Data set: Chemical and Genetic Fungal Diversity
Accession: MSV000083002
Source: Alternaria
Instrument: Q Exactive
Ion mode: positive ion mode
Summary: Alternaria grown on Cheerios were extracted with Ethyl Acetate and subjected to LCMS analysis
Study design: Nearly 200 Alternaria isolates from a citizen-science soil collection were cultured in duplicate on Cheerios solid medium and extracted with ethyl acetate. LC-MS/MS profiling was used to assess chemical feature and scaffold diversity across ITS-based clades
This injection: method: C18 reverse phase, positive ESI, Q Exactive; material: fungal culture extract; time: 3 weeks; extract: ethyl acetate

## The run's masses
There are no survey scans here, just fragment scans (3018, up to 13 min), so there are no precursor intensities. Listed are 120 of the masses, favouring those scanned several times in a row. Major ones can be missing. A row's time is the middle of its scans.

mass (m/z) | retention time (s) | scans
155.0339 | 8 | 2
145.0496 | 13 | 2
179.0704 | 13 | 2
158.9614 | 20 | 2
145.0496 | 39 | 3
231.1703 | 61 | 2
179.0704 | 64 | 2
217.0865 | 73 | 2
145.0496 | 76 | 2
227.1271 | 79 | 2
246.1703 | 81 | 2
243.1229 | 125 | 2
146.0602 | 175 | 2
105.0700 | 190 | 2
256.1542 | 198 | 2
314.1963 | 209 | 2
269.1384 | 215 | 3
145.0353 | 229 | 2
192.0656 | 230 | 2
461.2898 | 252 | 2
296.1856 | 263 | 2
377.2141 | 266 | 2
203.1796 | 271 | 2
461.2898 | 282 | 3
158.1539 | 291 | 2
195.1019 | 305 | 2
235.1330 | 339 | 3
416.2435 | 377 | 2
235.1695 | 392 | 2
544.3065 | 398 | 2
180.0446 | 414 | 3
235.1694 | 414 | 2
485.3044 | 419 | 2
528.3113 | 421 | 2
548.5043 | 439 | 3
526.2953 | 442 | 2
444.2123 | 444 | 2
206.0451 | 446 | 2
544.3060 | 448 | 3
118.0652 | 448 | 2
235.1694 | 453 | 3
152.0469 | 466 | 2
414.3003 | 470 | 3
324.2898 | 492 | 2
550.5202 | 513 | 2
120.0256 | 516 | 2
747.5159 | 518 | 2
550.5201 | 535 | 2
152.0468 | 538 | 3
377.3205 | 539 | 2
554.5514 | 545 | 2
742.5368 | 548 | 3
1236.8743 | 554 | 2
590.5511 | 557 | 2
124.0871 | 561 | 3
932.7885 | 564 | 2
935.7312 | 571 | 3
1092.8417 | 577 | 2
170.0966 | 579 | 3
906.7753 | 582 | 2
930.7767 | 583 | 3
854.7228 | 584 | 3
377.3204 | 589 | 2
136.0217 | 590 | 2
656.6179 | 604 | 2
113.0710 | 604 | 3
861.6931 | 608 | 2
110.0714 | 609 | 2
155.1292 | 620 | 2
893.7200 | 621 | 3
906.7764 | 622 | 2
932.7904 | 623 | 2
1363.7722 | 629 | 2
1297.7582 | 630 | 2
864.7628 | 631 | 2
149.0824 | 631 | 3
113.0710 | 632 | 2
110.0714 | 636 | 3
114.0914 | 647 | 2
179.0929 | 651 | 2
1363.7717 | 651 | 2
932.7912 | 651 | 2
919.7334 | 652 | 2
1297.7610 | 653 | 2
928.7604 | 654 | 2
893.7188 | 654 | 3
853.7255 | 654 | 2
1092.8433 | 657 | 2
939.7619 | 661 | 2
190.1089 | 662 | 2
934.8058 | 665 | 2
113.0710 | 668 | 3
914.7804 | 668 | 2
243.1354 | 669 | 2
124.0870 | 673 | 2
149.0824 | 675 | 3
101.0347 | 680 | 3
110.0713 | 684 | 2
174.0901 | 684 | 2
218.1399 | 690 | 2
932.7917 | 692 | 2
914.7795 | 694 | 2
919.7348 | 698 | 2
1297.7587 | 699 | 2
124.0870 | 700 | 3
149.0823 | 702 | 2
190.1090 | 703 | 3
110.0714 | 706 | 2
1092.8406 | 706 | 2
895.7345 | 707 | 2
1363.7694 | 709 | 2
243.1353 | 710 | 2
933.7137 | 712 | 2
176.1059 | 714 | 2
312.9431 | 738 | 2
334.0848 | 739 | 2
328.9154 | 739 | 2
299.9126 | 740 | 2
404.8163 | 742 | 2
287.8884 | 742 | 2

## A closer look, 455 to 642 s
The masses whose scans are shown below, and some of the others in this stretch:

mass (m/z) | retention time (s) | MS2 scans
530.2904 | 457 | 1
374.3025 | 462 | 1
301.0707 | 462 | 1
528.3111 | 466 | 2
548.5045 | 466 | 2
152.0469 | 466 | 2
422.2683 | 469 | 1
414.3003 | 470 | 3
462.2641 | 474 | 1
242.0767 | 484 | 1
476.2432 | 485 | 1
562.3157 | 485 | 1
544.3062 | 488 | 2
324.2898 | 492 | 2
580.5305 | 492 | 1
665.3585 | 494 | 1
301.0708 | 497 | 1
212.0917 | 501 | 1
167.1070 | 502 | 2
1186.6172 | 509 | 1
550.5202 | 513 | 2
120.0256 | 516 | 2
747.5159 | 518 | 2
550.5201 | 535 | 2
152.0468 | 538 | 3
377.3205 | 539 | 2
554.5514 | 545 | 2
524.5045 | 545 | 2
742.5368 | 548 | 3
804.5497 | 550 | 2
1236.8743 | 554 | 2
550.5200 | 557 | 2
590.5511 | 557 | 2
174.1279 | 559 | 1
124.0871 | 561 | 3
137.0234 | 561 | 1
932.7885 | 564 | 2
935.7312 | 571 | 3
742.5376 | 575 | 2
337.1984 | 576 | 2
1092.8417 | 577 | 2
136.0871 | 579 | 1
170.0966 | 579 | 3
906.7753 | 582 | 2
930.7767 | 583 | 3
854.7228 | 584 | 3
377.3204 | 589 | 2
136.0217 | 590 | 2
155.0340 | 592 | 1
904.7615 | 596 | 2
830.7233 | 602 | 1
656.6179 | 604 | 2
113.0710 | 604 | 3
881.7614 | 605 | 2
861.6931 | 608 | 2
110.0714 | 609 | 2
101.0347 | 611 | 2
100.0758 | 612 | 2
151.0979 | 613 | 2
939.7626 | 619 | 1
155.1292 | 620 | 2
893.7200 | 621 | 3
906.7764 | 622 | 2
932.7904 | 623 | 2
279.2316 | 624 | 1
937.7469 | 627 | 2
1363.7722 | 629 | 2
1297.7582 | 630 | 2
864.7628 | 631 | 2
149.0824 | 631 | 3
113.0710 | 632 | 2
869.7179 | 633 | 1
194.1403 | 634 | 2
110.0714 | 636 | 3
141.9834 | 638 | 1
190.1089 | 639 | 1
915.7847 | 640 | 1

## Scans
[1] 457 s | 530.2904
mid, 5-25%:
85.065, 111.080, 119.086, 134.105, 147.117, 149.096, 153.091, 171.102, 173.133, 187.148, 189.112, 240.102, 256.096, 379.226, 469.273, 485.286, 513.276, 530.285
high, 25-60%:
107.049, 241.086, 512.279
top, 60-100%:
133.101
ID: Ion formula C33H40NO5+; adduct and structure open.
Peak formulas, by exact mass:
- m/z 85.065 C5H9O+
- m/z 107.049 C7H7O+
- m/z 111.080 C7H11O+
- m/z 119.086 C9H11+
- m/z 133.101 C10H13+
- m/z 147.117 C11H15+
- m/z 149.096 C10H13O+
- m/z 153.091 C9H13O2+
- m/z 171.102 C9H15O3+
- m/z 173.133 C13H17+
- m/z 187.148 C14H19+
- m/z 189.112 C9H17O4+
- m/z 240.102 C15H14NO2+
- m/z 241.086 C15H13O3+
- m/z 256.096 C15H14NO3+
- m/z 379.226 C25H31O3+ (C8H9NO2 lost)
- m/z 469.273 C32H37O3+ (CH3NO2 lost)
- m/z 512.279 C33H38NO4+ (H2O lost)
- m/z 530.285 C33H40NO5+ precursor

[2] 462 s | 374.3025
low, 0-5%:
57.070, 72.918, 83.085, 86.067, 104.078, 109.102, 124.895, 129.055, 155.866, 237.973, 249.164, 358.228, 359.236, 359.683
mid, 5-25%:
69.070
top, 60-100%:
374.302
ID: Ion formula C22H41NNaO2+; adduct and structure open. Another ion of the same compound would help confirm this.

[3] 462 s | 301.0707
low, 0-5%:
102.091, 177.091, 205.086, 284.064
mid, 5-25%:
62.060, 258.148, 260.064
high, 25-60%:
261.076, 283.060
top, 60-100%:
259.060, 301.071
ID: Ion formula C16H13O6+; adduct and structure open.
Peak formulas, by exact mass:
- m/z 259.060 C14H11O5+ (C2H2O lost)
- m/z 283.060 C16H11O5+ (H2O lost)
- m/z 301.071 C16H13O6+ precursor

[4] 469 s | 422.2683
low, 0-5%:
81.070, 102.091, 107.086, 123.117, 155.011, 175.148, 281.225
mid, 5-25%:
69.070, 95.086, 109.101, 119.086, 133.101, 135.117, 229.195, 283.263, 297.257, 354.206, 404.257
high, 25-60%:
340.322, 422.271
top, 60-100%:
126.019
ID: Ion formula C27H36NO3+; adduct and structure open.
Peak formulas, by exact mass:
- m/z 69.070 C5H9+
- m/z 81.070 C6H9+
- m/z 95.086 C7H11+
- m/z 102.091 C5H12NO+
- m/z 107.086 C8H11+
- m/z 109.101 C8H13+
- m/z 119.086 C9H11+
- m/z 123.117 C9H15+
- m/z 126.019 C5H4NO3+
- m/z 133.101 C10H13+
- m/z 135.117 C10H15+
- m/z 175.148 C13H19+
- m/z 229.195 C17H25+ (C10H11NO3 lost)
- m/z 297.257 C22H33+ (C5H3NO3 lost)
- m/z 354.206 C22H28NO3+ (C5H8 lost)
- m/z 404.257 C27H34NO2+ (H2O lost)
- m/z 422.271 C27H36NO3+ precursor

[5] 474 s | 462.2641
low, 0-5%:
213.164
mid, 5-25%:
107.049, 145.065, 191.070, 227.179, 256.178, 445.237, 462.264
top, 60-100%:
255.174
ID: Ion formula C29H36NO4+; adduct and structure open.
Peak formulas, by exact mass:
- m/z 107.049 C7H7O+
- m/z 145.065 C10H9O+
- m/z 191.070 C11H11O3+
- m/z 213.164 C16H21+
- m/z 227.179 C17H23+
- m/z 255.174 C18H23O+
- m/z 445.237 C29H33O4+ (NH3 lost)
- m/z 462.264 C29H36NO4+ precursor

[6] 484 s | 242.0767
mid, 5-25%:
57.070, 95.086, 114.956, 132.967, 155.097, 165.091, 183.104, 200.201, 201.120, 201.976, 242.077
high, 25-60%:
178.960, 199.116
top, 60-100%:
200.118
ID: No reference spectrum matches. Formula: undetermined. By mass alone: 57.070 C4H9+.

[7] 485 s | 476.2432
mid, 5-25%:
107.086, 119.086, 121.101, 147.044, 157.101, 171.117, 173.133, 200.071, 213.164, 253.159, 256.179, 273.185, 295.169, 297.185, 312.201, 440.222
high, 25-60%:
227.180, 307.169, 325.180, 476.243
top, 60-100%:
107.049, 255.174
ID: Ion formula C29H34NO5+; adduct and structure open.
Peak formulas, by exact mass:
- m/z 107.049 C7H7O+
- m/z 107.086 C8H11+
- m/z 119.086 C9H11+
- m/z 121.101 C9H13+
- m/z 147.044 C9H7O2+
- m/z 157.101 C12H13+
- m/z 171.117 C13H15+
- m/z 173.133 C13H17+
- m/z 200.071 C12H10NO2+
- m/z 213.164 C16H21+
- m/z 227.180 C17H23+
- m/z 253.159 C18H21O+
- m/z 255.174 C18H23O+
- m/z 273.185 C18H25O2+
- m/z 295.169 C20H23O2+ (C9H11NO3 lost)
- m/z 297.185 C20H25O2+ (C9H9NO3 lost)
- m/z 307.169 C21H23O2+ (C8H11NO3 lost)
- m/z 325.180 C21H25O3+ (C8H9NO2 lost)
- m/z 440.222 C29H30NO3+ (2 H2O lost)
- m/z 476.243 C29H34NO5+ precursor

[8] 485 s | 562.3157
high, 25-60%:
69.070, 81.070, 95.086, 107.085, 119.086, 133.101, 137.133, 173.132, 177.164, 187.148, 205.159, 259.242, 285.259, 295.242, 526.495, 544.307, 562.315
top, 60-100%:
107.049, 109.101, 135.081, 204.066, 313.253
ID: Tentative composition C34H44NO6+. Another ion of the same compound would help confirm this.
Peak formulas, by exact mass:
- m/z 69.070 C5H9+
- m/z 81.070 C6H9+
- m/z 95.086 C7H11+
- m/z 107.049 C7H7O+
- m/z 107.085 C8H11+
- m/z 109.101 C8H13+
- m/z 119.086 C9H11+
- m/z 133.101 C10H13+
- m/z 135.081 C9H11O+
- m/z 137.133 C10H17+
- m/z 173.132 C13H17+
- m/z 177.164 C13H21+
- m/z 187.148 C14H19+
- m/z 204.066 C11H10NO3+
- m/z 205.159 C14H21O+
- m/z 259.242 C19H31+
- m/z 295.242 C22H31+
- m/z 313.253 C22H33O+
- m/z 544.307 C34H42NO5+ (H2O lost)
- m/z 562.315 C34H44NO6+ precursor

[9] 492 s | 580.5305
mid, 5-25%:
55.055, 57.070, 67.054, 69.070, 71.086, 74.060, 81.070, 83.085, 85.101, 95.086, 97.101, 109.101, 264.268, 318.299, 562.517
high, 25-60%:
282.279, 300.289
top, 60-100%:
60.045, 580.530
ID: Tentatively the lipid Cer 36:2;O3 (C36H69NO4, [M+H]+).
Peak formulas, by exact mass:
- m/z 55.055 C4H7+
- m/z 57.070 C4H9+
- m/z 60.045 C2H6NO+
- m/z 67.054 C5H7+
- m/z 69.070 C5H9+
- m/z 71.086 C5H11+
- m/z 74.060 C3H8NO+
- m/z 81.070 C6H9+
- m/z 83.085 C6H11+
- m/z 85.101 C6H13+
- m/z 95.086 C7H11+
- m/z 97.101 C7H13+
- m/z 109.101 C8H13+
- m/z 264.268 C18H34N+
- m/z 282.279 C18H36NO+
- m/z 300.289 C18H38NO2+
- m/z 318.299 C18H40NO3+
- m/z 580.530 C36H70NO4+ precursor

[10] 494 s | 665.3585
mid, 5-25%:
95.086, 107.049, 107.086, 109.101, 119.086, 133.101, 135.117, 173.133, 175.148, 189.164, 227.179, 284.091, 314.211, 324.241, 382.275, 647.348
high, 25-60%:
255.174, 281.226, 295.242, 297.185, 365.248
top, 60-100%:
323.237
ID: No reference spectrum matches. Formula candidates: C41H49N2O6+ 0.53. The first would be C41H48N2O6 as [M+H]+. Assuming C41H49N2O6+: assigned product ions: 647.348 C41H47N2O5+, 382.275 C25H36NO2+, 365.248 C25H33O2+, 323.237 C23H31O+, 314.211 C20H28NO2+, 297.185 C20H25O2+, 295.242 C22H31+, 284.091 C16H14NO4+, 281.226 C21H29+, 255.174 C18H23O+, 227.179 C17H23+, 189.164 C14H21+, 175.148 C13H19+, 173.133 C13H17+, 135.117 C10H15+, 133.101 C10H13+, 119.086 C9H11+, 109.101 C8H13+, 107.086 C8H11+, 107.049 C7H7O+, 95.086 C7H11+.

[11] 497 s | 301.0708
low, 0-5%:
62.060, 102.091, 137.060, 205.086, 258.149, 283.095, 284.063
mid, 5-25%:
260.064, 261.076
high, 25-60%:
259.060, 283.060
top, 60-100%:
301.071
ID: Ion formula C16H13O6+; adduct and structure open.
Peak formulas, by exact mass:
- m/z 137.060 C8H9O2+ (C8H4O4 lost)
- m/z 259.060 C14H11O5+ (C2H2O lost)
- m/z 283.060 C16H11O5+ (H2O lost)
- m/z 301.071 C16H13O6+ precursor

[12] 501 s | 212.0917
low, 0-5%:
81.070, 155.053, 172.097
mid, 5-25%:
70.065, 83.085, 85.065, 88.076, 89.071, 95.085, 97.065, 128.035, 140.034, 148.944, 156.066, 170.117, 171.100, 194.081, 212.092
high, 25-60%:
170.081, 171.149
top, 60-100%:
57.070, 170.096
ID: Ion formula C10H14NO4+; adduct and structure open.
Peak formulas, by exact mass:
- m/z 57.070 C4H9+ (C6H5NO4 lost)
- m/z 70.065 C4H8N+ (C6H6O4 lost)
- m/z 81.070 C6H9+ (C4H5NO4 lost)
- m/z 83.085 C6H11+ (C4H3NO4 lost)
- m/z 85.065 C5H9O+ (C5H5NO3 lost)
- m/z 88.076 C4H10NO+ (C6H4O3 lost)
- m/z 95.085 C7H11+ (C3H3NO4 lost)
- m/z 97.065 C6H9O+ (C4H5NO3 lost)
- m/z 128.035 C5H6NO3+ (C5H8O lost)
- m/z 140.034 C6H6NO3+ (C4H8O lost)
- m/z 156.066 C7H10NO3+ (C3H4O lost)
- m/z 170.081 C8H12NO3+ (C2H2O lost)
- m/z 194.081 C10H12NO3+ (H2O lost)
- m/z 212.092 C10H14NO4+ precursor

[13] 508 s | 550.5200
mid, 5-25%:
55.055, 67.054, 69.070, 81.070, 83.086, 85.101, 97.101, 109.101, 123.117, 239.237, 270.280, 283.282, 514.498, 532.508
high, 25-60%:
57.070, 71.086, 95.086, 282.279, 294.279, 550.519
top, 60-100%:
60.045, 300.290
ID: C35H68NO3+; most likely C35H69NO4 as [M+H-H2O]+. No structure assigned.
Peak formulas, by exact mass:
- m/z 55.055 C4H7+
- m/z 57.070 C4H9+
- m/z 60.045 C2H6NO+
- m/z 67.054 C5H7+
- m/z 69.070 C5H9+
- m/z 71.086 C5H11+
- m/z 81.070 C6H9+
- m/z 83.086 C6H11+
- m/z 85.101 C6H13+
- m/z 95.086 C7H11+
- m/z 97.101 C7H13+
- m/z 109.101 C8H13+
- m/z 123.117 C9H15+
- m/z 239.237 C16H31O+
- m/z 270.280 C17H36NO+
- m/z 282.279 C18H36NO+
- m/z 294.279 C19H36NO+
- m/z 300.290 C18H38NO2+
- m/z 514.498 C35H64NO+ (2 H2O lost)
- m/z 532.508 C35H66NO2+ (H2O lost)
- m/z 550.519 C35H68NO3+ precursor

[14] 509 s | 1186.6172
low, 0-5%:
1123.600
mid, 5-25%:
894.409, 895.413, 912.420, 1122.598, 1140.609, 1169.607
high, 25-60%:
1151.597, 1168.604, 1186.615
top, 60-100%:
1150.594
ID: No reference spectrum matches. Formula: undetermined. Precursor loses H2O to 1168.604, 2 H2O to 1150.594.

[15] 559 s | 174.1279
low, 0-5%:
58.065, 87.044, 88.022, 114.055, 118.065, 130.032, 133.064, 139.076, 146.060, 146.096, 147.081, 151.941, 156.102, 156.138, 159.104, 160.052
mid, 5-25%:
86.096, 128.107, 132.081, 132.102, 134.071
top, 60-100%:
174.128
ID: Tentative composition C12H16N+.

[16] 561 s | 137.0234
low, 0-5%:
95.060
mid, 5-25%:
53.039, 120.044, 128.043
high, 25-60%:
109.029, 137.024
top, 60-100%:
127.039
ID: Tentative composition C7H5O3+.

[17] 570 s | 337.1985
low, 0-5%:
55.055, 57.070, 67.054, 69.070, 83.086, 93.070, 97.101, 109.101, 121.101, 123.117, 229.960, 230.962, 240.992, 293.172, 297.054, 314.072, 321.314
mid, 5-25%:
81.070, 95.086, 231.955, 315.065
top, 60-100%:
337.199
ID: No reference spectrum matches. Formula: undetermined. By mass alone: 123.117 C9H15+, 121.101 C9H13+, 109.101 C8H13+, 97.101 C7H13+, 95.086 C7H11+, 93.070 C7H9+, 83.086 C6H11+, 81.070 C6H9+, 69.070 C5H9+, 67.054 C5H7+, 57.070 C4H9+, 55.055 C4H7+.

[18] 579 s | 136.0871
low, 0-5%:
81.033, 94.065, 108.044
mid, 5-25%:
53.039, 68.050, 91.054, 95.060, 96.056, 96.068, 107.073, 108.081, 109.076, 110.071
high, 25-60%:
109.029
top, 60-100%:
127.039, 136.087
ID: Tentative composition C7H10N3+. This spectrum alone may not be enough to confirm it.

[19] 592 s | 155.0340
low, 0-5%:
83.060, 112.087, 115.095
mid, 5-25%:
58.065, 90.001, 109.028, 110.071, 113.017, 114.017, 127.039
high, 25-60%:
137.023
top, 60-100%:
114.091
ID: Tentative composition C7H7O4+. Possibly formed in the source. Much of the strong signal is not assigned to this ion.

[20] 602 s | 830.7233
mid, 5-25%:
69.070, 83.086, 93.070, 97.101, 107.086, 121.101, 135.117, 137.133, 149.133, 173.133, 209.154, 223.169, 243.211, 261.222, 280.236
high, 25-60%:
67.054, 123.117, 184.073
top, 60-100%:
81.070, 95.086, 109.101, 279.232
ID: Tentative composition C52H96NO6+.
Peak formulas, by exact mass:
- m/z 67.054 C5H7+
- m/z 69.070 C5H9+
- m/z 81.070 C6H9+
- m/z 83.086 C6H11+
- m/z 93.070 C7H9+
- m/z 95.086 C7H11+
- m/z 97.101 C7H13+
- m/z 107.086 C8H11+
- m/z 109.101 C8H13+
- m/z 121.101 C9H13+
- m/z 123.117 C9H15+
- m/z 135.117 C10H15+
- m/z 137.133 C10H17+
- m/z 149.133 C11H17+
- m/z 173.133 C13H17+
- m/z 209.154 C13H21O2+
- m/z 223.169 C14H23O2+
- m/z 243.211 C18H27+
- m/z 261.222 C18H29O+
- m/z 279.232 C18H31O2+

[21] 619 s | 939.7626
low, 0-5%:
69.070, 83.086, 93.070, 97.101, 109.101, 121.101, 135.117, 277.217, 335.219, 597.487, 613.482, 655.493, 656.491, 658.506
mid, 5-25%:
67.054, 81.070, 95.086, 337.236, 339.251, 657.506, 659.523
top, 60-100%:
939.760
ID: Tentative composition C57H104NaO8+.
Peak formulas, by exact mass:
- m/z 67.054 C5H7+
- m/z 69.070 C5H9+
- m/z 81.070 C6H9+
- m/z 83.086 C6H11+
- m/z 93.070 C7H9+
- m/z 95.086 C7H11+
- m/z 97.101 C7H13+
- m/z 109.101 C8H13+
- m/z 121.101 C9H13+
- m/z 135.117 C10H15+
- m/z 277.217 C18H29O2+
- m/z 335.219 C18H32NaO4+
- m/z 337.236 C18H34NaO4+
- m/z 339.251 C18H36NaO4+
- m/z 655.493 C39H68NaO6+
- m/z 657.506 C39H70NaO6+
- m/z 939.760 C57H104NaO8+ precursor

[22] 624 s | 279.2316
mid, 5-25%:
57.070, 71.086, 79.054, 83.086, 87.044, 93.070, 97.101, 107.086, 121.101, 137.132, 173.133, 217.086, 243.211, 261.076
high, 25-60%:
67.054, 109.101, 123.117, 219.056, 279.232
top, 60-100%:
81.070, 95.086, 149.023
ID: Ion formula C18H31O2+; adduct and structure open.
Peak formulas, by exact mass:
- m/z 57.070 C4H9+
- m/z 67.054 C5H7+
- m/z 71.086 C5H11+
- m/z 79.054 C6H7+
- m/z 81.070 C6H9+ (C12H22O2 lost)
- m/z 83.086 C6H11+ (C12H20O2 lost)
- m/z 87.044 C4H7O2+ (C14H24 lost)
- m/z 93.070 C7H9+ (C11H22O2 lost)
- m/z 95.086 C7H11+ (C11H20O2 lost)
- m/z 97.101 C7H13+ (C11H18O2 lost)
- m/z 107.086 C8H11+ (C10H20O2 lost)
- m/z 109.101 C8H13+ (C10H18O2 lost)
- m/z 121.101 C9H13+ (C9H18O2 lost)
- m/z 123.117 C9H15+ (C9H16O2 lost)
- m/z 137.132 C10H17+ (C8H14O2 lost)
- m/z 243.211 C18H27+ (2 H2O lost)
- m/z 279.232 C18H31O2+ precursor

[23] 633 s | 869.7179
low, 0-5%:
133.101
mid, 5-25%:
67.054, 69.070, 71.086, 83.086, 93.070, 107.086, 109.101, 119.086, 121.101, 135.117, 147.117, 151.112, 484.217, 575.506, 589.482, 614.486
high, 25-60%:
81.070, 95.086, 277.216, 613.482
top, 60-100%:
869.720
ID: Tentative composition C53H98NaO7+.
Peak formulas, by exact mass:
- m/z 67.054 C5H7+
- m/z 69.070 C5H9+
- m/z 71.086 C5H11+
- m/z 81.070 C6H9+
- m/z 83.086 C6H11+
- m/z 93.070 C7H9+
- m/z 95.086 C7H11+
- m/z 107.086 C8H11+
- m/z 109.101 C8H13+
- m/z 119.086 C9H11+
- m/z 121.101 C9H13+
- m/z 133.101 C10H13+
- m/z 135.117 C10H15+
- m/z 147.117 C11H15+
- m/z 151.112 C10H15O+
- m/z 277.216 C18H29O2+
- m/z 575.506 C37H67O4+
- m/z 613.482 C37H66NaO5+
- m/z 869.720 C53H98NaO7+ precursor

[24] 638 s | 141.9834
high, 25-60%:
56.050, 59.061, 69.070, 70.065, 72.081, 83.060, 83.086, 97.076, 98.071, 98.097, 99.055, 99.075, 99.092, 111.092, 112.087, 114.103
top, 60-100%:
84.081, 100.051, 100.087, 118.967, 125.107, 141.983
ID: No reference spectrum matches. Formula: undetermined.

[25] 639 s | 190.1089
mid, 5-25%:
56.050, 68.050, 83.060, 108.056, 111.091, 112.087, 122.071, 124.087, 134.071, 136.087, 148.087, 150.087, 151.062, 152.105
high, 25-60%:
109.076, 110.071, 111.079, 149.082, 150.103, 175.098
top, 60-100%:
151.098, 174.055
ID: Tentative composition C9H12N5+.
Peak formulas, by exact mass:
- m/z 56.050 C3H6N+ (C6H6N4 lost)
- m/z 68.050 C4H6N+ (C5H6N4 lost)
- m/z 83.060 C4H7N2+ (C5H5N3 lost)
- m/z 108.056 C5H6N3+ (C4H6N2 lost)
- m/z 109.076 C6H9N2+ (C3H3N3 lost)
- m/z 110.071 C5H8N3+ (C4H4N2 lost)
- m/z 112.087 C5H10N3+ (C4H2N2 lost)
- m/z 122.071 C6H8N3+ (C3H4N2 lost)
- m/z 124.087 C6H10N3+ (C3H2N2 lost)
- m/z 134.071 C7H8N3+ (C2H4N2 lost)
- m/z 136.087 C7H10N3+ (C2H2N2 lost)
- m/z 148.087 C8H10N3+ (CH2N2 lost)
- m/z 149.082 C7H9N4+ (C2H3N lost)
- m/z 150.103 C8H12N3+ (CN2 lost)
- m/z 151.098 C7H11N4+ (C2HN lost)

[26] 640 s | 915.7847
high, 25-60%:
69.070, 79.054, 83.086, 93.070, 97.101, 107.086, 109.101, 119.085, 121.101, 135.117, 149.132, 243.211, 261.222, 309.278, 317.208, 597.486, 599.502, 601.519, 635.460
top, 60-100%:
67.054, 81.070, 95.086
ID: Tentative composition C57H104NO7+.

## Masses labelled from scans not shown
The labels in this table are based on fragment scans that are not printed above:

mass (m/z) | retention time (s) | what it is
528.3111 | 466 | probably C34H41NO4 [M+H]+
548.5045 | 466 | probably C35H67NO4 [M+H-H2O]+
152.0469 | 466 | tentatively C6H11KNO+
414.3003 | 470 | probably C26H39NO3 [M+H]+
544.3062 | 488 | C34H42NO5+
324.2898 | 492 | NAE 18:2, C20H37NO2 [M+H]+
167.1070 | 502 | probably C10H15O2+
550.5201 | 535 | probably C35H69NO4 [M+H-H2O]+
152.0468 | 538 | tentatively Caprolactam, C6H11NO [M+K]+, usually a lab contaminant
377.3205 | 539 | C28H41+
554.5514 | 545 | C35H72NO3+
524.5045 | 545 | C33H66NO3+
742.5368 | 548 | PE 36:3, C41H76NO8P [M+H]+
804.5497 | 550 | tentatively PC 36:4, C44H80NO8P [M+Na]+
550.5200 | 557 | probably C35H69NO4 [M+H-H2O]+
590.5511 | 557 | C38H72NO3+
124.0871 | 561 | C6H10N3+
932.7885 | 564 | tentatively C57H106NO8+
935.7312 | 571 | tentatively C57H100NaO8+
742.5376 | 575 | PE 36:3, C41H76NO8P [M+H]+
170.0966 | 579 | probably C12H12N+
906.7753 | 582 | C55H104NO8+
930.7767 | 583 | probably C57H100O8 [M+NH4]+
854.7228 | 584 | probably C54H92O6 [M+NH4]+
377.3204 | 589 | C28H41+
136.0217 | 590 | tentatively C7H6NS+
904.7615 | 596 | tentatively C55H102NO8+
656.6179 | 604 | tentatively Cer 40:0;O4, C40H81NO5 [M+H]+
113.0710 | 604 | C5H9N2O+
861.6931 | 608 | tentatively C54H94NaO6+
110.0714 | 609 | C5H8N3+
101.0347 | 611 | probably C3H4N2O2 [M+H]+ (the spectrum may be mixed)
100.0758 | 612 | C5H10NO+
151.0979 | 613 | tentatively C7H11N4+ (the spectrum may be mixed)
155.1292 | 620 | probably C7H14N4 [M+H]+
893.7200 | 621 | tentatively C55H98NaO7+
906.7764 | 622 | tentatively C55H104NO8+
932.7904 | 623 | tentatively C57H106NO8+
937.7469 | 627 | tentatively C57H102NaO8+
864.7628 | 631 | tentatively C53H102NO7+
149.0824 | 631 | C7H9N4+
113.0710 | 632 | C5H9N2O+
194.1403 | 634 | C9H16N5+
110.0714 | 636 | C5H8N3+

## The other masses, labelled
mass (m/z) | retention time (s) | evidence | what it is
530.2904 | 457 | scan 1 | C33H40NO5+
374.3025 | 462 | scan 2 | probably C22H41NNaO2+
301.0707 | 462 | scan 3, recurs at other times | C16H13O6+ (perhaps background, or a peak's tail)
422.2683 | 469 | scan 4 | C27H36NO3+
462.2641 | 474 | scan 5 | C29H36NO4+
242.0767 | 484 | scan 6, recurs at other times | unknown (perhaps background, or a peak's tail)
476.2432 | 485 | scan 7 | C29H34NO5+
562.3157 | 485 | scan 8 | tentatively C34H44NO6+
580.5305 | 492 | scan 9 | tentatively Cer 36:2;O3, C36H69NO4 [M+H]+
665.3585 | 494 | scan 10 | unknown
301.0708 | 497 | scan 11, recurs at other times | C16H13O6+ (perhaps background, or a peak's tail)
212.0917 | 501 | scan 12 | C10H14NO4+
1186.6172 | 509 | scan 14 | unknown
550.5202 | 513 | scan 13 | probably C35H69NO4 [M+H-H2O]+
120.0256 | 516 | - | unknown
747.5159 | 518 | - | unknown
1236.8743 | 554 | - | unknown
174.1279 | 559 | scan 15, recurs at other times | tentatively C12H16N+ (perhaps background, or a peak's tail)
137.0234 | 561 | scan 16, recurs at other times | tentatively C7H5O3+ (perhaps background, or a peak's tail)
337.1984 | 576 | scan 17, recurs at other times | unknown (perhaps background, or a peak's tail)
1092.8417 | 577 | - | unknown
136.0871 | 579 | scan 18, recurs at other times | tentatively C7H10N3+ (perhaps background, or a peak's tail)
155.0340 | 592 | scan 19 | tentatively C7H7O4+ (the spectrum may be mixed)
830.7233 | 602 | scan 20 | tentatively C52H96NO6+
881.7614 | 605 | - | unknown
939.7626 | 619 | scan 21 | tentatively C57H104NaO8+
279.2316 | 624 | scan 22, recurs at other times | C18H31O2+ (perhaps background, or a peak's tail)
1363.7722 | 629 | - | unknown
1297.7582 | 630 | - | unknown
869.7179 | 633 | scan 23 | tentatively C53H98NaO7+
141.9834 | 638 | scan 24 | unknown
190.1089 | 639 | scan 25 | tentatively C9H12N5+
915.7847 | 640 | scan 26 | perhaps an isotope peak of C57H104NO7+